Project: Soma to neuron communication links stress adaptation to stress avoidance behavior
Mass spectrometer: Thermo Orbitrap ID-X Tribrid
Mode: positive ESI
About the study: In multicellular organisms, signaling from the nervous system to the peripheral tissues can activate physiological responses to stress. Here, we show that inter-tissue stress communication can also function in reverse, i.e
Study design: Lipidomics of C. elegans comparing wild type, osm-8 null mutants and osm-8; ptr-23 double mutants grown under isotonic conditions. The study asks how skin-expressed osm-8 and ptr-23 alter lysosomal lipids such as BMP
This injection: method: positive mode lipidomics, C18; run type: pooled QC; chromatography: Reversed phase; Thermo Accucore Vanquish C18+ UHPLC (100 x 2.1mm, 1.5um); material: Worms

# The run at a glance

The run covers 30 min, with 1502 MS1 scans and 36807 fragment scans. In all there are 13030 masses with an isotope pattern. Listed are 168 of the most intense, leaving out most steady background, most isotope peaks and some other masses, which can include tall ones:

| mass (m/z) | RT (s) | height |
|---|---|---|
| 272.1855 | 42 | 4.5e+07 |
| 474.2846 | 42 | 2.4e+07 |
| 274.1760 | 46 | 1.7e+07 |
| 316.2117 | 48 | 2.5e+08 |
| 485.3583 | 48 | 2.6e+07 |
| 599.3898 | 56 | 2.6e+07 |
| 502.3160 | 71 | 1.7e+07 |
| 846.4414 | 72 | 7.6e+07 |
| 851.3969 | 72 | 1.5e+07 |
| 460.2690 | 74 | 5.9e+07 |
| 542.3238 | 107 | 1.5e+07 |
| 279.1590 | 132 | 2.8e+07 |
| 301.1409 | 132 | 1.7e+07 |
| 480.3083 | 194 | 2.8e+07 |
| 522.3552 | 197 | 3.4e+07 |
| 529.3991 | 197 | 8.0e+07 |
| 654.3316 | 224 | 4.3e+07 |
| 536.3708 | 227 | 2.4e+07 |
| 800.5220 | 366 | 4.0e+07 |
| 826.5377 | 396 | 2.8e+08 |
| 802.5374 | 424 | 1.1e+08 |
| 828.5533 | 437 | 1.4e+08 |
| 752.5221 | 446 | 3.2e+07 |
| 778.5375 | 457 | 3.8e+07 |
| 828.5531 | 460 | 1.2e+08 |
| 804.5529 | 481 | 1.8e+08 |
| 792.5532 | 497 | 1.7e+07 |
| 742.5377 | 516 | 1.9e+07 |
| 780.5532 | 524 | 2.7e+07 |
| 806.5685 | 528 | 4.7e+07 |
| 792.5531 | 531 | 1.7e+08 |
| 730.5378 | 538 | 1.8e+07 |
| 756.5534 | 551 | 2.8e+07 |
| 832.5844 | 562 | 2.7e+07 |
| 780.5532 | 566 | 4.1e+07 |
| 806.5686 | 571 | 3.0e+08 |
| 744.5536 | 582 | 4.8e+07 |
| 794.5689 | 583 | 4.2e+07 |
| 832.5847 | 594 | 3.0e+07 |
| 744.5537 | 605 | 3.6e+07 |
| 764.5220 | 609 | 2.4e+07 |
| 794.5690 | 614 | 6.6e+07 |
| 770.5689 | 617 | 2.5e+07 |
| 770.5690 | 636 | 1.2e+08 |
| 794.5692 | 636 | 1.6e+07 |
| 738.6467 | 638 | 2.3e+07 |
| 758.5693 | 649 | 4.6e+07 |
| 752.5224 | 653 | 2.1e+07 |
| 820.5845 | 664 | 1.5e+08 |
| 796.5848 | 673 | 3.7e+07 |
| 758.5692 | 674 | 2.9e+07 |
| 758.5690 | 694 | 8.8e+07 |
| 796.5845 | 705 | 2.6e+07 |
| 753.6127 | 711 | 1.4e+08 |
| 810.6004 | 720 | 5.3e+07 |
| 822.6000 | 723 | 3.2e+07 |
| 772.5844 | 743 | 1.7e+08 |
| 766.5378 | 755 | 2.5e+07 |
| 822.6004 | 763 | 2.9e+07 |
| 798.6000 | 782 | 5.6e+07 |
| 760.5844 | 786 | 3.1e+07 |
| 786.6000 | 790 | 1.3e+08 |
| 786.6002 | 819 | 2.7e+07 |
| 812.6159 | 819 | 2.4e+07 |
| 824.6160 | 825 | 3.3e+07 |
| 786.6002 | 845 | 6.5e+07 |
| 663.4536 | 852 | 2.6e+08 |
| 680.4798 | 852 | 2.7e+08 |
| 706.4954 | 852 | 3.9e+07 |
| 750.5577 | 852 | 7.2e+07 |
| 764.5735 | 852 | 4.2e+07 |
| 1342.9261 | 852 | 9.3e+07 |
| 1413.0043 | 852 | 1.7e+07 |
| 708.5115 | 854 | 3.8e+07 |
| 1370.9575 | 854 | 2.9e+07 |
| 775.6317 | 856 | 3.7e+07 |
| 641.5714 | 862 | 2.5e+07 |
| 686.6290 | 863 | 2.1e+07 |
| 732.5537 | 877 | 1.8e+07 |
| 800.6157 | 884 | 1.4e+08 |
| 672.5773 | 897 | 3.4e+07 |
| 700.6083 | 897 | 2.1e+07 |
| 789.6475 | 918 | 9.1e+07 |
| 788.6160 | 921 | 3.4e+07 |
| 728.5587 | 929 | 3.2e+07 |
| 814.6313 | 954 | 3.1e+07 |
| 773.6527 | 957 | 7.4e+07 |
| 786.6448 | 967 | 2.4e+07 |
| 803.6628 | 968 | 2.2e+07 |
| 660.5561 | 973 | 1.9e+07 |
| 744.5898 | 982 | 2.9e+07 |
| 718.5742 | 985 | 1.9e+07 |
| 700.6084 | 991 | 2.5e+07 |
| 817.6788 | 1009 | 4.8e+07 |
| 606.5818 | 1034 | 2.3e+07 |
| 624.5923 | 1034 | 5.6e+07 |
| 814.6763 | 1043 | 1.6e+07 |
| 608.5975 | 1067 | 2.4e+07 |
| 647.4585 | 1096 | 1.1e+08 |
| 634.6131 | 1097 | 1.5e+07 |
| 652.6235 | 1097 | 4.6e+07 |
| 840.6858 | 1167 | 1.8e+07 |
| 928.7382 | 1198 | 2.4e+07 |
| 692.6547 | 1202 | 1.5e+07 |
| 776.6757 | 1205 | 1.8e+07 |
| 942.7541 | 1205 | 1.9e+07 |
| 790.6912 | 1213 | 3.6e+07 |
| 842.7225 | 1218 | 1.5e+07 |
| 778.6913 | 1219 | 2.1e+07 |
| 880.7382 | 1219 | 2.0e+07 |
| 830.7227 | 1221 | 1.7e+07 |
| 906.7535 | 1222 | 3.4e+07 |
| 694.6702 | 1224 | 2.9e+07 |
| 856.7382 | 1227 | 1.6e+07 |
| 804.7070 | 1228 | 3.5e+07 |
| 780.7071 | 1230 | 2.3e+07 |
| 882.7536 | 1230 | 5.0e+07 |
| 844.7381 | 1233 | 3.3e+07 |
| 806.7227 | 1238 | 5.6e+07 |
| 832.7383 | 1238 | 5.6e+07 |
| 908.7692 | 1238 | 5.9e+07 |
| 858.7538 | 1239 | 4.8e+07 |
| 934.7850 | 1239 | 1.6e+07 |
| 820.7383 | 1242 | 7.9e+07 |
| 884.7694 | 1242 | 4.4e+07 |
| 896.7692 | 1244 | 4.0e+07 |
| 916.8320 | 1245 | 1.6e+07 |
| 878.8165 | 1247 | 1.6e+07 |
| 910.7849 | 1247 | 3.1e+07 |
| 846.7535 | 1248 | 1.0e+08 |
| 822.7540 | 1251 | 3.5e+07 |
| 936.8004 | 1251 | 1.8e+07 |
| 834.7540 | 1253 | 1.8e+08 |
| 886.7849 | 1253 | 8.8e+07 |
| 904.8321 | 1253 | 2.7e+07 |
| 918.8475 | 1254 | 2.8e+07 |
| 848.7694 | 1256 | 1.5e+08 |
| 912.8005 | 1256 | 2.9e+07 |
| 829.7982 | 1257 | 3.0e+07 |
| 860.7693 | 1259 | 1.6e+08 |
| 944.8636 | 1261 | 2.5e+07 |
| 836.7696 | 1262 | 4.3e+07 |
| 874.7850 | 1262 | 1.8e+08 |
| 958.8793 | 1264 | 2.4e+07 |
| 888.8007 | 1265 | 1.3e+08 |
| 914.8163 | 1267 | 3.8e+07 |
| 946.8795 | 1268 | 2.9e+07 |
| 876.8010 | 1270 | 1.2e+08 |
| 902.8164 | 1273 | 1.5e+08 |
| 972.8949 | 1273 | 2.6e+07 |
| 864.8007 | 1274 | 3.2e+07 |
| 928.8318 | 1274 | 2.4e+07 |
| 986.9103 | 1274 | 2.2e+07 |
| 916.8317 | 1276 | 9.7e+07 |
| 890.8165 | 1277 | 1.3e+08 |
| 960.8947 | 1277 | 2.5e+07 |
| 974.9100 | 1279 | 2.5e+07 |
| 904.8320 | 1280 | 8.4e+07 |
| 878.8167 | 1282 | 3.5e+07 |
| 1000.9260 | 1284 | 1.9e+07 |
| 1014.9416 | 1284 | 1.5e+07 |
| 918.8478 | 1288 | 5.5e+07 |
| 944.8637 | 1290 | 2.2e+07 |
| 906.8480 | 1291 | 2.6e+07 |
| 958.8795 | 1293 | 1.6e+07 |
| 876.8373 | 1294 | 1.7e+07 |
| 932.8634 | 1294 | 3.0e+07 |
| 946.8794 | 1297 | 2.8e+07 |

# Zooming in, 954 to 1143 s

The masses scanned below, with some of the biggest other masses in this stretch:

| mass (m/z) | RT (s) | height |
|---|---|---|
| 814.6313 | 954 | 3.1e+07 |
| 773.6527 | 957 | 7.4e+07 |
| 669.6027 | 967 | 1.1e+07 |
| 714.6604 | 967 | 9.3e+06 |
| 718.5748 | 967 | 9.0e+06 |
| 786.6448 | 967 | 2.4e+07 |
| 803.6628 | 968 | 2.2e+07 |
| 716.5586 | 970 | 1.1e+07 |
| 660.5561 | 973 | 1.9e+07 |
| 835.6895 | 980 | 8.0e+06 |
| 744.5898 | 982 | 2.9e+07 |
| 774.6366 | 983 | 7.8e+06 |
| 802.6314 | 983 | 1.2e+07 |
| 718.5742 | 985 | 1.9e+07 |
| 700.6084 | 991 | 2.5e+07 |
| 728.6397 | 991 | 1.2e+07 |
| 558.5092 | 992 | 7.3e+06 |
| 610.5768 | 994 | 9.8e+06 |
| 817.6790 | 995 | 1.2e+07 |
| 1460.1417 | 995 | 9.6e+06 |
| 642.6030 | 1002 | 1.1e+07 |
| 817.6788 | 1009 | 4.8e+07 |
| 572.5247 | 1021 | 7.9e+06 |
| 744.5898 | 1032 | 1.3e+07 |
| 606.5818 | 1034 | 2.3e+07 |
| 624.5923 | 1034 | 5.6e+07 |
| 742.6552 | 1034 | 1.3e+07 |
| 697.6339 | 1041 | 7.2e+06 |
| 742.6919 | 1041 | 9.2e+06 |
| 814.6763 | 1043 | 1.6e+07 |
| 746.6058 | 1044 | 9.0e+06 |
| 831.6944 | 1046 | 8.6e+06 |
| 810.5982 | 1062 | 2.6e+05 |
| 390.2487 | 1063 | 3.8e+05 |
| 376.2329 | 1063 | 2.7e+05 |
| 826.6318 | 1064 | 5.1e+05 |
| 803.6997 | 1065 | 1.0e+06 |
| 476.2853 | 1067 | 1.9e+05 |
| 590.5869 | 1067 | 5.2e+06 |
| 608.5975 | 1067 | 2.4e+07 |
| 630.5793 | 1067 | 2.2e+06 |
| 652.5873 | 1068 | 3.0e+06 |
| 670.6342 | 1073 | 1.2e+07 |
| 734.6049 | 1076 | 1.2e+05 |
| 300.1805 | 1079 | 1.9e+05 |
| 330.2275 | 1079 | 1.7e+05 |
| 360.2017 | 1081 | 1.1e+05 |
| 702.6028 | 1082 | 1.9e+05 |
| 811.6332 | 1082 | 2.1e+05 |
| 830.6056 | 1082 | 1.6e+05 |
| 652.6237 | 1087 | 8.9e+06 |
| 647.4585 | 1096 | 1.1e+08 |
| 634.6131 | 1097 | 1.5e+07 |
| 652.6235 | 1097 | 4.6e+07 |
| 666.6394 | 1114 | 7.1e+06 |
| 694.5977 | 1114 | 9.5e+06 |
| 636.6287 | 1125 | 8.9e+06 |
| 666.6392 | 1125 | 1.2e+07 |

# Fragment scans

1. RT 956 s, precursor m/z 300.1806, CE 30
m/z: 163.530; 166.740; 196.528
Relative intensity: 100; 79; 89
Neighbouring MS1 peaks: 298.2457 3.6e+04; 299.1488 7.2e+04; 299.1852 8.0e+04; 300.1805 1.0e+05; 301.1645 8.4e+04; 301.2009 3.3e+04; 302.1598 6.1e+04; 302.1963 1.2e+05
Best ion formula, uncertain: C15H26NO5+. This ion alone may not settle the call. Some main peaks are unassigned, so the spectrum may be mixed.

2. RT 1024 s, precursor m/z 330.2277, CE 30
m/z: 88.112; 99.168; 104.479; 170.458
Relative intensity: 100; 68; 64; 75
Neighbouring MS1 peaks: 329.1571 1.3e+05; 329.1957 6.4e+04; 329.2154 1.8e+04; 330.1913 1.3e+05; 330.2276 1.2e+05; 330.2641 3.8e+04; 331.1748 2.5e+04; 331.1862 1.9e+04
Best ion formula, uncertain: C17H32NO5+. This scan alone may not settle the call. Some main peaks are unassigned, so the spectrum may be mixed. The spectrum may be mixed.

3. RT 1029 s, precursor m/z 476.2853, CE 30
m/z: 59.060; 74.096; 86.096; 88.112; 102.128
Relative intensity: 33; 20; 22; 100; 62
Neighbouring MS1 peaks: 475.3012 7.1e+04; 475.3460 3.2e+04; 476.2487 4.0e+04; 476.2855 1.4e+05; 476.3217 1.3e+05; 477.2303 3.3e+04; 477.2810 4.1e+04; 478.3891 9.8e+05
Small ions: 102.128 C6H16N+, 88.112 C5H14N+, 86.096 C5H12N+, 74.096 C4H12N+, 59.060 C2H7N2+. Commonly read as 86.096 (leucine or isoleucine immonium), though other structures fit. The spectrum may be mixed.

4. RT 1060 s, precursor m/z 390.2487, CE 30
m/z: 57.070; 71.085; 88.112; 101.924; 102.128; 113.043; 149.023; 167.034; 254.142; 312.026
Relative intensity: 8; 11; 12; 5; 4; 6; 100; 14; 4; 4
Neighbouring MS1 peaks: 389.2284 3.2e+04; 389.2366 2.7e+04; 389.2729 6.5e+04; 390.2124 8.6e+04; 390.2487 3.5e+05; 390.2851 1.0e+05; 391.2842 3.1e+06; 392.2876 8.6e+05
Small ions: 88.112 C5H14N+, 71.085 C5H11+, 57.070 C4H9+.

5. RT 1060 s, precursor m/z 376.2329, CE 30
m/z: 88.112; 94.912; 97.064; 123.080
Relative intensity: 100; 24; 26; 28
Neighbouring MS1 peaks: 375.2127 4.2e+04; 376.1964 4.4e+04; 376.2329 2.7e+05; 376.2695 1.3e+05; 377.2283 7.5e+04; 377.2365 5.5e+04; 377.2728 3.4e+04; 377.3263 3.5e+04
Best ion formula, uncertain: C18H34NO7+. Confidence 0.52.
Peaks:
m/z 88.112 C5H14N+
m/z 97.064 C6H9O+
m/z 123.080 C8H11O+

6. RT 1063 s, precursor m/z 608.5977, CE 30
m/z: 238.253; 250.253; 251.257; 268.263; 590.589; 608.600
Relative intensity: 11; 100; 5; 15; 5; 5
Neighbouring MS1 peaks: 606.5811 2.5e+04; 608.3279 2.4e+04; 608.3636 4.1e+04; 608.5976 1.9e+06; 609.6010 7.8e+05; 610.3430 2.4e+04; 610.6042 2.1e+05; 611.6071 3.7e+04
The ion is C39H78NO3+. Confidence 1.00. Likely class: Sphingolipids.
Peaks:
m/z 238.253 C16H32N+
m/z 250.253 C17H32N+
m/z 268.263 C17H34NO+
m/z 608.600 C39H78NO3+ precursor

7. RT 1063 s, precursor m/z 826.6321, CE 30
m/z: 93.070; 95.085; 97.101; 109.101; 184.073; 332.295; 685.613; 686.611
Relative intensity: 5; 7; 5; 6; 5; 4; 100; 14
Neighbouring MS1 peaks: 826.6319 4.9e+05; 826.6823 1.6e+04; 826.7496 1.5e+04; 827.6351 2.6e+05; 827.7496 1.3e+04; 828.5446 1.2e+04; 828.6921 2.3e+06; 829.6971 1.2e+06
Level 3: PE 42:3 | C47H88NO8P | [M+H]+.
Peaks:
m/z 93.070 C7H9+
m/z 95.085 C7H11+
m/z 97.101 C7H13+
m/z 109.101 C8H13+
m/z 332.295 C22H38NO+
m/z 685.613 C45H81O4+ (loss of C2H8NO4P)

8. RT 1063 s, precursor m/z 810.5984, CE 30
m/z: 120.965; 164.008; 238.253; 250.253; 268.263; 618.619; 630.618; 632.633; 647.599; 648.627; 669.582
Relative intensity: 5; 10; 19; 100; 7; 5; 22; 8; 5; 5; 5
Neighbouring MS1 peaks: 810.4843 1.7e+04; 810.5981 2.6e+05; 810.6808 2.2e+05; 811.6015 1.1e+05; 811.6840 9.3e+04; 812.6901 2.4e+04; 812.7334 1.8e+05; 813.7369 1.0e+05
[M+Na]+ of PE 39:1, C44H86NO8P. This ion alone may not settle the call. Confidence 0.92.
Peaks:
m/z 164.008 C2H8NNaO4P+
m/z 238.253 C16H32N+
m/z 250.253 C17H32N+
m/z 268.263 C17H34NO+
m/z 630.618 C42H80NO2+ (loss of C2H6NaO6P)
m/z 632.633 C42H82NO2+ (loss of C2H4NaO6P)

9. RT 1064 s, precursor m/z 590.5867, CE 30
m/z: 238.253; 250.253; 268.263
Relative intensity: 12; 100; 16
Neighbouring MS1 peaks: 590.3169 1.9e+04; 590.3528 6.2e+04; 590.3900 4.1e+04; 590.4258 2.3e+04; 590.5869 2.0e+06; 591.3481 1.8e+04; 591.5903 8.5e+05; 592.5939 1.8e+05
Comes out with scan 6, and the two masses fit one molecule, C39H77NO3, as [M+H]+ there and [M+H-H2O]+ here. That would make the ion C39H76NO2+.
Peaks:
m/z 238.253 C16H32N+
m/z 250.253 C17H32N+
m/z 268.263 C17H34NO+

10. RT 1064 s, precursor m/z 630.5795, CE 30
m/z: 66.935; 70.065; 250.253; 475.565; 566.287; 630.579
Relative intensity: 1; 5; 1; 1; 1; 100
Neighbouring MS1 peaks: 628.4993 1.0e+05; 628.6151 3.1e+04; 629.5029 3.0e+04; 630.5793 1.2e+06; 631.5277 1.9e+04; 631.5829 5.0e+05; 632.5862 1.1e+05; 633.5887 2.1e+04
Comes out with scan 6, and the two masses fit one molecule, C39H77NO3, as [M+H]+ there and [M+Na]+ here. [M+Na]+ of Cer 39:1;O2, C39H77NO3. This ion alone may not settle the call. Confidence 0.92.
Peaks:
m/z 70.065 C4H8N+
m/z 250.253 C17H32N+
m/z 630.579 C39H77NNaO3+ precursor

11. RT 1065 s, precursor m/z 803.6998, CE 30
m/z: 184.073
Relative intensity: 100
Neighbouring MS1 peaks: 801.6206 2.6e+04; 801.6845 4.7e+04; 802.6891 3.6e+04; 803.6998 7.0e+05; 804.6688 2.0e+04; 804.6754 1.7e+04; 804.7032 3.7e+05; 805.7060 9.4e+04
SM 41:0;O2, C46H95N2O6P, [M+H]+; sphingomyelin by its class-specific fragments.
Peaks:
m/z 184.073 C5H15NO4P+

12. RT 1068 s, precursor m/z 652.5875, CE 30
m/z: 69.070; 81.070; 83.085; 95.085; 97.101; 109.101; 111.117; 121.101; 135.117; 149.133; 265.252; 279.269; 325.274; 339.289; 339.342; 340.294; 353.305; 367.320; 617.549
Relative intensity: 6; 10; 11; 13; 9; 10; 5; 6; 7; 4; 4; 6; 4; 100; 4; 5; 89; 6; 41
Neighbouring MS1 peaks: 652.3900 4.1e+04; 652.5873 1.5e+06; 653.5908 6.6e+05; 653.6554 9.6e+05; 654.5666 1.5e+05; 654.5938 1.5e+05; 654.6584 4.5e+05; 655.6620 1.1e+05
Fragments are those of a diacylglycerol. Mass fits DG 18:1_19:1, C40H74O5, as [M+NH4]+.
Peaks:
m/z 69.070 C5H9+
m/z 81.070 C6H9+
m/z 83.085 C6H11+
m/z 95.085 C7H11+
m/z 97.101 C7H13+
m/z 109.101 C8H13+
m/z 111.117 C8H15+
m/z 121.101 C9H13+
m/z 135.117 C10H15+
m/z 149.133 C11H17+
m/z 265.252 C18H33O+
m/z 325.274 C20H37O3+
m/z 339.289 C21H39O3+
m/z 353.305 C22H41O3+
m/z 367.320 C23H43O3+
m/z 617.549 C40H73O4+ (loss of H2O + NH3)

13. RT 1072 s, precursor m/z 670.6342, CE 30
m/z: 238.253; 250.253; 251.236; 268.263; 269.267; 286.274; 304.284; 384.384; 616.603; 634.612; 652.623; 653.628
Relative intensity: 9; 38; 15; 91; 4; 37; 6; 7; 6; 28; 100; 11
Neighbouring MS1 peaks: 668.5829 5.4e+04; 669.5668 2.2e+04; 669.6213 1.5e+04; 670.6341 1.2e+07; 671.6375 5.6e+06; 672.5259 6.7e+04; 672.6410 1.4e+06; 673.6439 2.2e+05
Likely formula C41H83NO5 ([M+H]+, ion C41H84NO5+). Confidence 0.99.
Peaks:
m/z 238.253 C16H32N+
m/z 250.253 C17H32N+
m/z 251.236 C17H31O+
m/z 268.263 C17H34NO+
m/z 286.274 C17H36NO2+
m/z 304.284 C17H38NO3+
m/z 384.384 C24H50NO2+
m/z 616.603 C41H78NO2+ (loss of 3 H2O)
m/z 634.612 C41H80NO3+ (loss of 2 H2O)
m/z 652.623 C41H82NO4+ (loss of H2O)

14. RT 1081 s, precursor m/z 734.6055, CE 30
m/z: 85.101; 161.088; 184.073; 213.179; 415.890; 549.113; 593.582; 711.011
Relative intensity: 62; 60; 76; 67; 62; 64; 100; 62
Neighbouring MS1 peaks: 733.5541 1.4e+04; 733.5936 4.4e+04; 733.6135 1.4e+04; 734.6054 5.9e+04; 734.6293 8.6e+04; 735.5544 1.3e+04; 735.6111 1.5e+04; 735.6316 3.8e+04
Best ion formula, uncertain: C41H85NO7P+. Some main peaks are unassigned, so the spectrum may be mixed. The spectrum may be mixed.

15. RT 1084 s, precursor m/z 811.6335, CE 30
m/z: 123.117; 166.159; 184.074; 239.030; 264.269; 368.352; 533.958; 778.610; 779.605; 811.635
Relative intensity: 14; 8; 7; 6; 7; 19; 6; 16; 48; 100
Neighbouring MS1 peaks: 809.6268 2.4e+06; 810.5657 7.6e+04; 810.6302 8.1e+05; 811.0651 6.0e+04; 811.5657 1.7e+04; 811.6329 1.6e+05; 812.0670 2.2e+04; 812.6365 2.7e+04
Neutral losses: CH4O to 779.605. Small ions: 166.159 C11H20N+.

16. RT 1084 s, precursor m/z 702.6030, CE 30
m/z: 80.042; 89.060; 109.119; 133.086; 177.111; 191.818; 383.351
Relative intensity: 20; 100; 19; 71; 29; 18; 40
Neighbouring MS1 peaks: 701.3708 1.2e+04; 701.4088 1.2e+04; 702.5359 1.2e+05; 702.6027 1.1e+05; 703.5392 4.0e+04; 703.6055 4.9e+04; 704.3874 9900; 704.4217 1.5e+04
Best ion formula, uncertain: C44H80NO5+. The spectrum may be mixed.
Peaks:
m/z 383.351 C24H47O3+

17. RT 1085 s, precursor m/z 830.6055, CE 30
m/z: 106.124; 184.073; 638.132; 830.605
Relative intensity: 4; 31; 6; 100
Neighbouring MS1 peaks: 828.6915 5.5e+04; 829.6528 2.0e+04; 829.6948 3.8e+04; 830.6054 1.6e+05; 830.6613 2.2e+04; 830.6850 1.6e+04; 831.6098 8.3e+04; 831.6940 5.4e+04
Best ion formula, uncertain: C49H85NO7P+.
Peaks:
m/z 184.073 C5H15NO4P+
m/z 830.605 C49H85NO7P+ precursor

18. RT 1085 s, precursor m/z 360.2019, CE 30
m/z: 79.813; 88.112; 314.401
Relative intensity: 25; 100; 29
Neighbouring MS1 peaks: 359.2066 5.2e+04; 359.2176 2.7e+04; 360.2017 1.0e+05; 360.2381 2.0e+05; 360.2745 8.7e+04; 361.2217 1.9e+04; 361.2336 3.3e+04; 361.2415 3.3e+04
Best ion formula, uncertain: C17H30NO7+. This ion alone may not settle the call. Confidence 0.85. The spectrum may be mixed.
Peaks:
m/z 88.112 C5H14N+

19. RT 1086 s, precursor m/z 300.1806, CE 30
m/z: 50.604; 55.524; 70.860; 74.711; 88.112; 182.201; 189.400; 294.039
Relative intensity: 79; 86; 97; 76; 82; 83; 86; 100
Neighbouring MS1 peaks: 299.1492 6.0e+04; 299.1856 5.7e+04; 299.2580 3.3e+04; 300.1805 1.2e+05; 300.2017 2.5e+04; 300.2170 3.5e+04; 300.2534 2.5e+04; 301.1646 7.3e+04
The ion is C15H26NO5+. This scan alone may not settle the call. Some main peaks are unassigned, so the spectrum may be mixed.

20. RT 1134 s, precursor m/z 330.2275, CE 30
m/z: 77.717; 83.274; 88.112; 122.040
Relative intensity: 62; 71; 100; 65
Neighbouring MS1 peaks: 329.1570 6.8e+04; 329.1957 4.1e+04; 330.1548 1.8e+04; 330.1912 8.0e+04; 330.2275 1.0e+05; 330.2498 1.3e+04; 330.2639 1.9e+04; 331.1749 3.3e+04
The ion is C17H32NO5+. This scan alone may not settle the call. Some main peaks are unassigned, so the spectrum may be mixed. The spectrum may be mixed.

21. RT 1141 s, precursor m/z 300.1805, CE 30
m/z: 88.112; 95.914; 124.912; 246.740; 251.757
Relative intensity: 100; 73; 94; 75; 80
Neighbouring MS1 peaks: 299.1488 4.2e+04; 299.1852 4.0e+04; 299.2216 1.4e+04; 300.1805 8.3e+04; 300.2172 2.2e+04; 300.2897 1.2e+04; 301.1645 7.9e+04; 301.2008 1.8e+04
Best ion formula, uncertain: C15H26NO5+. Some main peaks are unassigned, so the spectrum may be mixed.

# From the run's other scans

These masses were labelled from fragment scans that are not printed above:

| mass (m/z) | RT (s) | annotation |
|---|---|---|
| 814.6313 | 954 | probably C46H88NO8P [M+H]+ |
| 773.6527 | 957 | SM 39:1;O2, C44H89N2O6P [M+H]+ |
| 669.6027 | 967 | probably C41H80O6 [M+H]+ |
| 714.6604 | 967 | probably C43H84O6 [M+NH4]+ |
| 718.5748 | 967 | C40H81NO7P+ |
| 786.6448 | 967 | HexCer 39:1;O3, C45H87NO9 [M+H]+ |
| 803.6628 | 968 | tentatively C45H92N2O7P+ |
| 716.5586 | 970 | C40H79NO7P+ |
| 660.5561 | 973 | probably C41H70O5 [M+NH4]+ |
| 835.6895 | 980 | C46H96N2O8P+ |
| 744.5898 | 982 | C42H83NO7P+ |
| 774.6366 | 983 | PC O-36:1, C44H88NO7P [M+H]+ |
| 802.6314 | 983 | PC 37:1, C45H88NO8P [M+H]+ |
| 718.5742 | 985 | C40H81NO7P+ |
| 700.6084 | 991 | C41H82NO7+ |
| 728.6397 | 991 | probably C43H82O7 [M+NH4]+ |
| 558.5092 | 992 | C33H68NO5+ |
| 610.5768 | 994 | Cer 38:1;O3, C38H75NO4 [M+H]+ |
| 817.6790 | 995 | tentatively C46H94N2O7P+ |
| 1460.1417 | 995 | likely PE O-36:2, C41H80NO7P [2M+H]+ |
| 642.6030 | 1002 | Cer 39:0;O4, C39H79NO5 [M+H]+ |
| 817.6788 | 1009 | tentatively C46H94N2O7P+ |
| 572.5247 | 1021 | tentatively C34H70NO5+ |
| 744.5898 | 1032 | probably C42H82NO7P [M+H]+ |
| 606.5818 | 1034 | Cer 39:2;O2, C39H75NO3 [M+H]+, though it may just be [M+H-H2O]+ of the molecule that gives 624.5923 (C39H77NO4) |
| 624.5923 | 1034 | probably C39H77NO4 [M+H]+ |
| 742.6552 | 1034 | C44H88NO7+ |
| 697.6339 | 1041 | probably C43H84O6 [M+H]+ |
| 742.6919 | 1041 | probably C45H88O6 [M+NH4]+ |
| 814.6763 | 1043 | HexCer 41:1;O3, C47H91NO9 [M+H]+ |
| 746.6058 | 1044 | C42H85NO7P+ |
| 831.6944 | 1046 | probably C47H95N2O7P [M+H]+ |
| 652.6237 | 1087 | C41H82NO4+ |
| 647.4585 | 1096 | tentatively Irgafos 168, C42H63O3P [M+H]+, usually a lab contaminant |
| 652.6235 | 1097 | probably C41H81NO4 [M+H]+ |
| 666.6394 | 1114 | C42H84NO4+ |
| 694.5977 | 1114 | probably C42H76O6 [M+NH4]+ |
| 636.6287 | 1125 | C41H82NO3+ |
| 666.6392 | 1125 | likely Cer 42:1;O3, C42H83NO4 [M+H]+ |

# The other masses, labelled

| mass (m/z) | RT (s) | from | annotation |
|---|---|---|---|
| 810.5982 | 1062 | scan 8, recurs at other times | likely PE 39:1, C44H86NO8P [M+Na]+ (perhaps background, or a peak's tail) |
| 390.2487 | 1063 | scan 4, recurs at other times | unknown (perhaps background, or a peak's tail) |
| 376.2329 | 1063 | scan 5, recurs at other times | tentatively C18H34NO7+ (perhaps background, or a peak's tail) |
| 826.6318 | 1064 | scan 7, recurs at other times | PE 42:3, C47H88NO8P [M+H]+ (perhaps background, or a peak's tail) |
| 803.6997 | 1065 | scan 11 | SM 41:0;O2, C46H95N2O6P [M+H]+ |
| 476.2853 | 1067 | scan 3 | unknown |
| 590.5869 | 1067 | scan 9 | C39H76NO2+ |
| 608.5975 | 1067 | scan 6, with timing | probably [M+H]+ of the molecule that gives 630.5793 (likely Cer 39:1;O2) |
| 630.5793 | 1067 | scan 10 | likely Cer 39:1;O2, C39H77NO3 [M+Na]+ |
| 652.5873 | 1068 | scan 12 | DG 18:1_19:1, C40H74O5 [M+NH4]+ |
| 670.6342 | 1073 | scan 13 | probably C41H83NO5 [M+H]+ |
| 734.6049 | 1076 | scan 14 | tentatively C41H85NO7P+ (the spectrum may be mixed) |
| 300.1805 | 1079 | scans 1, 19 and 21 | tentatively C15H26NO5+ (the spectrum may be mixed) |
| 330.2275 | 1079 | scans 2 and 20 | tentatively C17H32NO5+ (the spectrum may be mixed) |
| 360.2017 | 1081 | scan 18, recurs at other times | tentatively C17H30NO7+ (the spectrum may be mixed) (perhaps background, or a peak's tail) |
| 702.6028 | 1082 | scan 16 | tentatively C44H80NO5+ (the spectrum may be mixed) |
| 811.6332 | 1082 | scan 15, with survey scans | probably an isotope peak of 808.6234 |
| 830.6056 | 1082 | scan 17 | tentatively C49H85NO7P+ |
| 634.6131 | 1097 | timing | probably [M+H-H2O]+ of the molecule that gives 652.6235 (C41H81NO4) |

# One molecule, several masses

- At 1067 s, 2 masses probably come from one molecule, likely Cer 39:1;O2 (C39H77NO3): 630.5793 [M+Na]+ and 608.5975 [M+H]+.
- At 1097 s, 2 masses probably come from one molecule, C41H81NO4: 652.6235 [M+H]+ and 634.6131 [M+H-H2O]+.